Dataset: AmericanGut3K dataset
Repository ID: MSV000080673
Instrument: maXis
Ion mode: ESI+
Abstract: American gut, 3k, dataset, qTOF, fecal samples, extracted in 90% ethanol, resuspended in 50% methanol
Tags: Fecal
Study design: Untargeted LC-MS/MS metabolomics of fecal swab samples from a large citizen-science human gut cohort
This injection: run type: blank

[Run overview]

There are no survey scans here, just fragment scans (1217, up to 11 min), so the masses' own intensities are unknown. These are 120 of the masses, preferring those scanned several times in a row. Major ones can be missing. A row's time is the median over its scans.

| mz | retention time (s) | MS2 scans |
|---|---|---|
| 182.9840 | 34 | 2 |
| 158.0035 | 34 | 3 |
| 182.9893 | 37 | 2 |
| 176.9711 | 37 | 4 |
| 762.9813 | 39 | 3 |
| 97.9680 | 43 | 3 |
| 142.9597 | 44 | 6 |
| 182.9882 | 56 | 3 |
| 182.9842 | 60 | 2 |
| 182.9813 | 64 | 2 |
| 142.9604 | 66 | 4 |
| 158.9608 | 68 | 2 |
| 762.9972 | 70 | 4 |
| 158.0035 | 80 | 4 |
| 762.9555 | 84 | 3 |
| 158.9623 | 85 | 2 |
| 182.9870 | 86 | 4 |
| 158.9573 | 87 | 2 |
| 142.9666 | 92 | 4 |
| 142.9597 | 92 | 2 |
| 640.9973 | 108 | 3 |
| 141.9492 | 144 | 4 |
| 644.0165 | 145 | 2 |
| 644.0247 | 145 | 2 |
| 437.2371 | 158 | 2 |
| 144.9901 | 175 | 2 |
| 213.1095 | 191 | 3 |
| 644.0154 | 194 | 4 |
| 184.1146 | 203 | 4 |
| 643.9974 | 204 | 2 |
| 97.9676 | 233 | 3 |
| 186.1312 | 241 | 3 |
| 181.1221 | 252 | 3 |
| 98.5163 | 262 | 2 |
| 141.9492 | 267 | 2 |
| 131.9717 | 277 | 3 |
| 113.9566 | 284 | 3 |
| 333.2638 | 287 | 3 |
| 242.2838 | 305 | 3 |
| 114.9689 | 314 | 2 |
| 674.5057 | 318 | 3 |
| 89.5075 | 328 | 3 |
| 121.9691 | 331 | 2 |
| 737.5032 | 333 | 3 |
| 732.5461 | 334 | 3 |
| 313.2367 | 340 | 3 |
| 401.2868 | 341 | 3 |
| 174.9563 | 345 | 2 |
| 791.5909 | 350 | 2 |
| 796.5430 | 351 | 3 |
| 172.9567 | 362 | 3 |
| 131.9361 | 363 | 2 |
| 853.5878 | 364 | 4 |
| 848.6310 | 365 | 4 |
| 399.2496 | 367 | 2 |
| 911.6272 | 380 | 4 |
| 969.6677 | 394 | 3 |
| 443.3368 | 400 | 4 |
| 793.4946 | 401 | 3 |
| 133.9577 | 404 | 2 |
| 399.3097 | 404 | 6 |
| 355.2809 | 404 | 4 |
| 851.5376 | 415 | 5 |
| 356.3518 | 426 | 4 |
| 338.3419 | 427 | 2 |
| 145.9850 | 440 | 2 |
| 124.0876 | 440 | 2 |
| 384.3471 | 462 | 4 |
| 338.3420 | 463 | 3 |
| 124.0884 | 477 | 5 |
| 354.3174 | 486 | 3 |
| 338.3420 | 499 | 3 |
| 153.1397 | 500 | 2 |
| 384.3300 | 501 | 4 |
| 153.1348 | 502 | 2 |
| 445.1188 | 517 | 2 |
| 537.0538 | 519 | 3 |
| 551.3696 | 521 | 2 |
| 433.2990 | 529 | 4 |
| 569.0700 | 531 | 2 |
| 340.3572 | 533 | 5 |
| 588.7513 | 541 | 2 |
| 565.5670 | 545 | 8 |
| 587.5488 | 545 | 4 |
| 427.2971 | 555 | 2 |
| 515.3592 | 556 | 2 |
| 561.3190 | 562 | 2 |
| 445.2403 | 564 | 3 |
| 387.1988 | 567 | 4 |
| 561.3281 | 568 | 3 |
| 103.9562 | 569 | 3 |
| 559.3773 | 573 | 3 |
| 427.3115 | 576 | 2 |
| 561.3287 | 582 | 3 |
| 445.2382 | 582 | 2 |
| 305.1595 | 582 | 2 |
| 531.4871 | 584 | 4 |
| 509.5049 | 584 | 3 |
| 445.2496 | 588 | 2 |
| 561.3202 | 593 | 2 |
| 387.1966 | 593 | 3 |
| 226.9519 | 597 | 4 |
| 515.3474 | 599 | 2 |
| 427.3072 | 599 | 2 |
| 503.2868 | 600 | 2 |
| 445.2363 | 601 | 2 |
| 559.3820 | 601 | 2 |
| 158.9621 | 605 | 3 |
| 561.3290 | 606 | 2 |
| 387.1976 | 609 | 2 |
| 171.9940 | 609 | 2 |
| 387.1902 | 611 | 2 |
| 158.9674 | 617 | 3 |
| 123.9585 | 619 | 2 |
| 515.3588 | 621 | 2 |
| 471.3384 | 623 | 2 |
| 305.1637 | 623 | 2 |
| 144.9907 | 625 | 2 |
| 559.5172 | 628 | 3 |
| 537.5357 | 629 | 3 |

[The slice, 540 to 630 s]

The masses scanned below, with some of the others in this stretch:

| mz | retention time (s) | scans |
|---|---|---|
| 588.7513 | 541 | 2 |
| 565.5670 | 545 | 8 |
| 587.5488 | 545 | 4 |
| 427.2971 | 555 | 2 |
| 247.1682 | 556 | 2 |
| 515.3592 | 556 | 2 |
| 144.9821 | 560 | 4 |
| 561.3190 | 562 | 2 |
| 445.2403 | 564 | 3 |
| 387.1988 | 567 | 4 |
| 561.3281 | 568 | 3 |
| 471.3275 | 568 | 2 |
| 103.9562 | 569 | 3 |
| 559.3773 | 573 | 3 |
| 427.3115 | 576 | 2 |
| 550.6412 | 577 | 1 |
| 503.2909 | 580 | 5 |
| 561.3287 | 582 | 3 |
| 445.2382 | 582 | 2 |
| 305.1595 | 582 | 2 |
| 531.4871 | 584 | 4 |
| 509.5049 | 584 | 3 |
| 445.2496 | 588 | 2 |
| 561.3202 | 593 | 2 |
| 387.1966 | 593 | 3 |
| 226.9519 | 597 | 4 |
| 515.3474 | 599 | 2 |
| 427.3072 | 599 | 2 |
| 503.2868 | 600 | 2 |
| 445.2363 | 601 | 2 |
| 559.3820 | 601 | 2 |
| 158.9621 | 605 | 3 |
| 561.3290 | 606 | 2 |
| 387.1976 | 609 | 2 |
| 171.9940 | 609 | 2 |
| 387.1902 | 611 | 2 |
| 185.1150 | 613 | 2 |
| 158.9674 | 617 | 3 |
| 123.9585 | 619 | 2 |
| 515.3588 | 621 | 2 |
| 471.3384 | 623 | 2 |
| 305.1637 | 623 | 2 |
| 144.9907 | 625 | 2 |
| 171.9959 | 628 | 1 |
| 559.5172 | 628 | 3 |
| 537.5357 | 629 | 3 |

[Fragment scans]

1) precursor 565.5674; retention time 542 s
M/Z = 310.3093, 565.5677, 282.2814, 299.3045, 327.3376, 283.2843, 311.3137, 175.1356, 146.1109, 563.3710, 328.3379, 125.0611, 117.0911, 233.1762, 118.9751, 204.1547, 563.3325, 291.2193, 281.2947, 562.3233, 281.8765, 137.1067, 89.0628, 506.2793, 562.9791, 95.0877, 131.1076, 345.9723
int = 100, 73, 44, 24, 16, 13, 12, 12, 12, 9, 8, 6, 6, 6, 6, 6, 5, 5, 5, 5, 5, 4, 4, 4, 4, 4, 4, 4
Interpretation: Tentative composition C36H73N2O2+. This scan alone may not settle the call.
Annotated peaks: 565.5677 = C36H73N2O2+ precursor; 327.3376 = C20H43N2O+; 310.3093 = C20H40NO+; 299.3045 = C18H39N2O+; 281.2947 = C18H37N2+; 175.1356 = C12H17N+•; 137.1067 = C8H13N2+; 117.0911 = C6H13O2+
Possible structures for C36H72N2O2 [M+H]+ (probability): 0.20 N-[2-(hexadecanoylamino)ethyl]octadecanamide, CCCCCCCCCCCCCCCCCC(=O)NCCNC(=O)CCCCCCCCCCCCCCC; 0.11 N-[4-(hexadecanoylamino)butyl]hexadecanamide, CCCCCCCCCCCCCCCC(=O)NCCCCNC(=O)CCCCCCCCCCCCCCC; 0.69 something else

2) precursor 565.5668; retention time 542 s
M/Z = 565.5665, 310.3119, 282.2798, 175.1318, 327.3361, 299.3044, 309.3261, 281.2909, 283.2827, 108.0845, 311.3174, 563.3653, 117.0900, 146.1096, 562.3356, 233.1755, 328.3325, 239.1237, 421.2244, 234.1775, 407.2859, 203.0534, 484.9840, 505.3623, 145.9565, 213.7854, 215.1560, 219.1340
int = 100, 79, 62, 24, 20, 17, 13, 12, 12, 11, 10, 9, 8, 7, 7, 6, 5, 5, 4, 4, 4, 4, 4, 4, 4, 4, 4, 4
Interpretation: C36H73N2O2+; most likely C36H72N2O2 as [M+H]+. No structure assigned.

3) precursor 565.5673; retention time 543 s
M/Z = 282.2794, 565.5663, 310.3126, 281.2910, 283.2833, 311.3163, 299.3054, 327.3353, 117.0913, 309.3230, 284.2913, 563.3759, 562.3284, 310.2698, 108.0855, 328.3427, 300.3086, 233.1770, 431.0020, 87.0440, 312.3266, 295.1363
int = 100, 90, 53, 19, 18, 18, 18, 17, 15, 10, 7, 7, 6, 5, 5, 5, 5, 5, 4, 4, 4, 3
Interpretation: Tentative composition C36H73N2O2+. This scan alone may not settle the call.
Annotated peaks: 565.5663 = C36H73N2O2+ precursor; 327.3353 = C20H43N2O+; 299.3054 = C18H39N2O+; 282.2794 = C18H36NO+; 117.0913 = C6H13O2+
Possible structures for C36H72N2O2 [M+H]+ (probability): 0.15 N-[2-(hexadecanoylamino)ethyl]octadecanamide, CCCCCCCCCCCCCCCCCC(=O)NCCNC(=O)CCCCCCCCCCCCCCC; 0.09 N-[4-(hexadecanoylamino)butyl]hexadecanamide, CCCCCCCCCCCCCCCC(=O)NCCCCNC(=O)CCCCCCCCCCCCCCC; 0.76 something else

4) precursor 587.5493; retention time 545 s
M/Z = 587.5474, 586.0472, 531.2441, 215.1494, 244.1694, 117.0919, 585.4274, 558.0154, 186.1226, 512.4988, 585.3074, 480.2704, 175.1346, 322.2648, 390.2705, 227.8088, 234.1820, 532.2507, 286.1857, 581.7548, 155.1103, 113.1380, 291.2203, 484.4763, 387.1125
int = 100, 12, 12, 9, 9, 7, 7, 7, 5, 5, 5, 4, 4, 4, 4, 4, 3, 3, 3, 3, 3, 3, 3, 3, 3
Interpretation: Appears at about the same time as scan 2, and the two masses fit one molecule, C36H72N2O2, as [M+H]+ there and [M+Na]+ here. So this ion is probably C36H72N2NaO2+.

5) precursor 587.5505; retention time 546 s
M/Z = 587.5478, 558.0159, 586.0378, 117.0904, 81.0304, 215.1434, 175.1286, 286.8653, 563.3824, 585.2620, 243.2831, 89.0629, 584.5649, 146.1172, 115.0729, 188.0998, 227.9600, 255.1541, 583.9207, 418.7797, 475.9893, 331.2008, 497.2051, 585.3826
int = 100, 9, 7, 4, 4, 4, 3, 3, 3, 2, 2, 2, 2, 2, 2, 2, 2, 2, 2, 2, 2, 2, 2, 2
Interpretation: Comes out with scan 2, and together they fit one molecule, C36H72N2O2, as [M+H]+ there and [M+Na]+ here. The ion is then C36H72N2NaO2+.

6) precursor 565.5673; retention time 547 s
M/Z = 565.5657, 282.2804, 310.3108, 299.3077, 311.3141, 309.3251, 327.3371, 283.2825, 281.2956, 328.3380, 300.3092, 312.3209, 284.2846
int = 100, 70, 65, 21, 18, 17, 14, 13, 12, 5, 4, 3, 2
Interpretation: Likely N-[2-(hexadecanoylamino)ethyl]octadecanamide, CCCCCCCCCCCCCCCCCC(=O)NCCNC(=O)CCCCCCCCCCCCCCC or a close isomer (C36H72N2O2, [M+H]+). Class: Fatty Acyls.
Annotated peaks: 565.5657 = C36H73N2O2+ precursor; 327.3371 = C20H43N2O+; 310.3108 = C20H40NO+; 309.3251 = C20H41N2+; 282.2804 = C18H36NO+; 281.2956 = C18H37N2+

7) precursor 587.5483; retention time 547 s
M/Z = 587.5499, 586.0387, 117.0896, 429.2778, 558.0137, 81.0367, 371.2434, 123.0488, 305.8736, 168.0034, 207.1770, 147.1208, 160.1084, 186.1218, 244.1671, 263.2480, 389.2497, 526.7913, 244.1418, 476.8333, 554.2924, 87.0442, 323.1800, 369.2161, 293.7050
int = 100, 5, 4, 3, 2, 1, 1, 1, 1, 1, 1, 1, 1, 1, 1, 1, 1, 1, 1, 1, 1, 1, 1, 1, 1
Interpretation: Comes out with scan 6, and together they fit one molecule, C36H72N2O2, as [M+H]+ there and [M+Na]+ here. So this ion is probably C36H72N2NaO2+.

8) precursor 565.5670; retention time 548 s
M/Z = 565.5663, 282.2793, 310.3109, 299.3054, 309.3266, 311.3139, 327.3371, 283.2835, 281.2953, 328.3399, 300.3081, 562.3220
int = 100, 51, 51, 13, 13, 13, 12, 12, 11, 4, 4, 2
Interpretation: Likely N-[2-(hexadecanoylamino)ethyl]octadecanamide, CCCCCCCCCCCCCCCCCC(=O)NCCNC(=O)CCCCCCCCCCCCCCC or a close isomer (C36H72N2O2, [M+H]+). Class: Fatty Acyls.
Annotated peaks: 565.5663 = C36H73N2O2+ precursor; 327.3371 = C20H43N2O+; 310.3109 = C20H40NO+; 309.3266 = C20H41N2+; 299.3054 = C18H39N2O+; 282.2793 = C18H36NO+; 281.2953 = C18H37N2+

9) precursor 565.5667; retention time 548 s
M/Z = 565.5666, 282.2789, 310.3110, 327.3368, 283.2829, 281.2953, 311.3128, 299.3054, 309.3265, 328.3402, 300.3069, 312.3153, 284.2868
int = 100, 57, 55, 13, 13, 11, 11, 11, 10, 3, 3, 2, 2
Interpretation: Likely N-[2-(hexadecanoylamino)ethyl]octadecanamide, CCCCCCCCCCCCCCCCCC(=O)NCCNC(=O)CCCCCCCCCCCCCCC or a close isomer (C36H72N2O2, [M+H]+). Class: Fatty Acyls.
Annotated peaks: 565.5666 = C36H73N2O2+ precursor; 327.3368 = C20H43N2O+; 310.3110 = C20H40NO+; 309.3265 = C20H41N2+; 299.3054 = C18H39N2O+; 282.2789 = C18H36NO+; 281.2953 = C18H37N2+

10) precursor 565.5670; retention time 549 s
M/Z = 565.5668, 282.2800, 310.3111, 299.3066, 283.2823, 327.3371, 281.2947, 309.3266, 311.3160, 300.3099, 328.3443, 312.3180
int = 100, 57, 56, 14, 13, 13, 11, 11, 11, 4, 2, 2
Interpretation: Likely N-[2-(hexadecanoylamino)ethyl]octadecanamide, CCCCCCCCCCCCCCCCCC(=O)NCCNC(=O)CCCCCCCCCCCCCCC or a close isomer (C36H72N2O2, [M+H]+). Class: Fatty Acyls.
Annotated peaks: 565.5668 = C36H73N2O2+ precursor; 327.3371 = C20H43N2O+; 310.3111 = C20H40NO+; 309.3266 = C20H41N2+; 299.3066 = C18H39N2O+; 282.2800 = C18H36NO+; 281.2947 = C18H37N2+

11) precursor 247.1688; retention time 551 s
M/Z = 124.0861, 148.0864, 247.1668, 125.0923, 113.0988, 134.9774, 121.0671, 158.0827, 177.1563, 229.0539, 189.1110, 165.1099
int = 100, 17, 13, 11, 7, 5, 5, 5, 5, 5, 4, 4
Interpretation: Tentative composition C16H23O2+. This scan alone may not settle the call. Much of the strong signal is not assigned to this ion.

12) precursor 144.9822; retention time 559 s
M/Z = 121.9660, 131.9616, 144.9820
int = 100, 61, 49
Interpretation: Reads as inorganic or metal-containing ion.

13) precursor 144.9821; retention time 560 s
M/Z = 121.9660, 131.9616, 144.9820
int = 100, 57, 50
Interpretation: Reads as inorganic or metal-containing ion.

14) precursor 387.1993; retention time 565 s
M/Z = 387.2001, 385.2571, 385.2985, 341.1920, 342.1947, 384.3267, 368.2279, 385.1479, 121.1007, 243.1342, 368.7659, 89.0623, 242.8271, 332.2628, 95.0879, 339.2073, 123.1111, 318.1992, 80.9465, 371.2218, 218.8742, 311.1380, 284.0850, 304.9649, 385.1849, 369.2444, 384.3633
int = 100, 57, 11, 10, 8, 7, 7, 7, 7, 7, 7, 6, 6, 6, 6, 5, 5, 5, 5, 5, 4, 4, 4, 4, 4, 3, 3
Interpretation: Neutral losses: CH2O2 to 341.1920.

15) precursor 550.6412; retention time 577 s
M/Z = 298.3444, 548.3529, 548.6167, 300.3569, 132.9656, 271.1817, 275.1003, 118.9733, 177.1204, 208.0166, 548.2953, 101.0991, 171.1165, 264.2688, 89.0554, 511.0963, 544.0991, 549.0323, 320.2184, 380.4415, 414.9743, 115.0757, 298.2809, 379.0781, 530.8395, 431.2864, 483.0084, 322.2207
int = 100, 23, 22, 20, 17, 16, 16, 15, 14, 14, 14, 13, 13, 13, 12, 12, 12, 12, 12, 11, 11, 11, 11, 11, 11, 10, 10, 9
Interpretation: Unknown.

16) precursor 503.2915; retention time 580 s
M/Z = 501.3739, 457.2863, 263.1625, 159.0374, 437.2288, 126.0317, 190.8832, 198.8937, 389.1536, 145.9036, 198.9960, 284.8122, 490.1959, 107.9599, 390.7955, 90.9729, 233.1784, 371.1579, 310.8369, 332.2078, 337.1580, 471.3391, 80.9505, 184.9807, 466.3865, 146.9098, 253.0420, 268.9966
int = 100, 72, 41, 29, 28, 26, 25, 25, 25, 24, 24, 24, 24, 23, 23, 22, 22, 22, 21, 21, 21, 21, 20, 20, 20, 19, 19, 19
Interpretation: Neutral losses: CH2O2 to 457.2863.

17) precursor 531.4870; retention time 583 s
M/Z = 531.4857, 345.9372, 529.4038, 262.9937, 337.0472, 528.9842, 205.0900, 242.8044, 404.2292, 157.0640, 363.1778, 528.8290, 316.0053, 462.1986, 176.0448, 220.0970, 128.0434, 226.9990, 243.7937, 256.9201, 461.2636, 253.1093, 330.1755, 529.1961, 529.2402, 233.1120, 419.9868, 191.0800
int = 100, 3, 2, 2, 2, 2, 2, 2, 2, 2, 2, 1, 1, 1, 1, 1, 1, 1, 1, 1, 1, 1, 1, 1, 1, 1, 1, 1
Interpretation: Tentative composition C32H64N2NaO2+. This ion alone may not settle the call.

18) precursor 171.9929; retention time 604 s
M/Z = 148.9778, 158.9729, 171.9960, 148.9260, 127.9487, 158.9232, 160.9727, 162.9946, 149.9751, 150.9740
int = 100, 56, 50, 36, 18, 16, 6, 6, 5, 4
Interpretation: Reads as inorganic or metal-containing ion.

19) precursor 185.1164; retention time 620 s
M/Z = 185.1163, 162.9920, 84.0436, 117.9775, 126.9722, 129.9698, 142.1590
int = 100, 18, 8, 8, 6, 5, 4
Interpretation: Unknown.

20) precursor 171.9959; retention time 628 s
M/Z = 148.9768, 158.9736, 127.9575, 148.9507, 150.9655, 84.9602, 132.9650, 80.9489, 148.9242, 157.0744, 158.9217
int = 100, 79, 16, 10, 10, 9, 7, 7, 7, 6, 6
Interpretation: Reads as inorganic or metal-containing ion.

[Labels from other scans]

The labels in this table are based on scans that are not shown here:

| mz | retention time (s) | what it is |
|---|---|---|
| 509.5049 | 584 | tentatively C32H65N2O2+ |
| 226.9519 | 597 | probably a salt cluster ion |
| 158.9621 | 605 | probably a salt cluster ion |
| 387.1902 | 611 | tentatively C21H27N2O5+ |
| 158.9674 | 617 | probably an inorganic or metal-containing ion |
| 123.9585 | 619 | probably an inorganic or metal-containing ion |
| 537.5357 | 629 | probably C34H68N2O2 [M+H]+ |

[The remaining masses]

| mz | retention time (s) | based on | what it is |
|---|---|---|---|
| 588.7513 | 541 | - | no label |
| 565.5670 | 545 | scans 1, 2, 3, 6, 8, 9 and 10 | likely N-[2-(hexadecanoylamino)ethyl]octadecanamide or an isomer, C36H72N2O2 [M+H]+, usually a lab contaminant |
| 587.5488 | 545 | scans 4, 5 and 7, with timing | probably [M+Na]+ of the molecule that gives 565.5670 (likely N-[2-(hexadecanoylamino)ethyl]octadecanamide or an isomer), usually a lab contaminant |
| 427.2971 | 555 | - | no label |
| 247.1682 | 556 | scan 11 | tentatively C16H23O2+ (the spectrum may be mixed) |
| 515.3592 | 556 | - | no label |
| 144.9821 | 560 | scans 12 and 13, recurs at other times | probably an inorganic or metal-containing ion (perhaps background, or a peak's tail) |
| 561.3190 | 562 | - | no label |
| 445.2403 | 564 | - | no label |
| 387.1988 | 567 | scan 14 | no label |
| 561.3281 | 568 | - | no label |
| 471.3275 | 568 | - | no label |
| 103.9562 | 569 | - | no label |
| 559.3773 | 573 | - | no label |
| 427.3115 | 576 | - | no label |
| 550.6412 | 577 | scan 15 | no label |
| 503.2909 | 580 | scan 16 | no label |
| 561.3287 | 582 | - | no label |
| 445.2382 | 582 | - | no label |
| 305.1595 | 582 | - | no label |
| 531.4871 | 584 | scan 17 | tentatively C32H64N2NaO2+ |
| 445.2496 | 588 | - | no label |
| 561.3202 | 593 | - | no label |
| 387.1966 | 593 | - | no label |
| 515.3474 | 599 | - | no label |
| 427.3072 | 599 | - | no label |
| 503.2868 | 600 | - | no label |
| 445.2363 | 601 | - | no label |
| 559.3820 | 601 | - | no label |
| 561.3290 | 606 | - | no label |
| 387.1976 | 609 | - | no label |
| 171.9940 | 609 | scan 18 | probably an inorganic or metal-containing ion |
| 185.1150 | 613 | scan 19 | no label |
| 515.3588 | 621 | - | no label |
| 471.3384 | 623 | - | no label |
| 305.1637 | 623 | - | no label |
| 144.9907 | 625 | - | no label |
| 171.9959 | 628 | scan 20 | probably an inorganic or metal-containing ion |
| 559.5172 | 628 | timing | probably [M+Na]+ of the molecule that gives 537.5357 (C34H68N2O2) |

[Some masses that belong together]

- At 545 s, 2 masses probably come from one molecule, likely N-[2-(hexadecanoylamino)ethyl]octadecanamide or an isomer (C36H72N2O2), usually a lab contaminant: 565.5670 [M+H]+ and 587.5488 [M+Na]+.
- At 629 s, 2 masses probably come from one molecule, C34H68N2O2: 537.5357 [M+H]+ and 559.5172 [M+Na]+.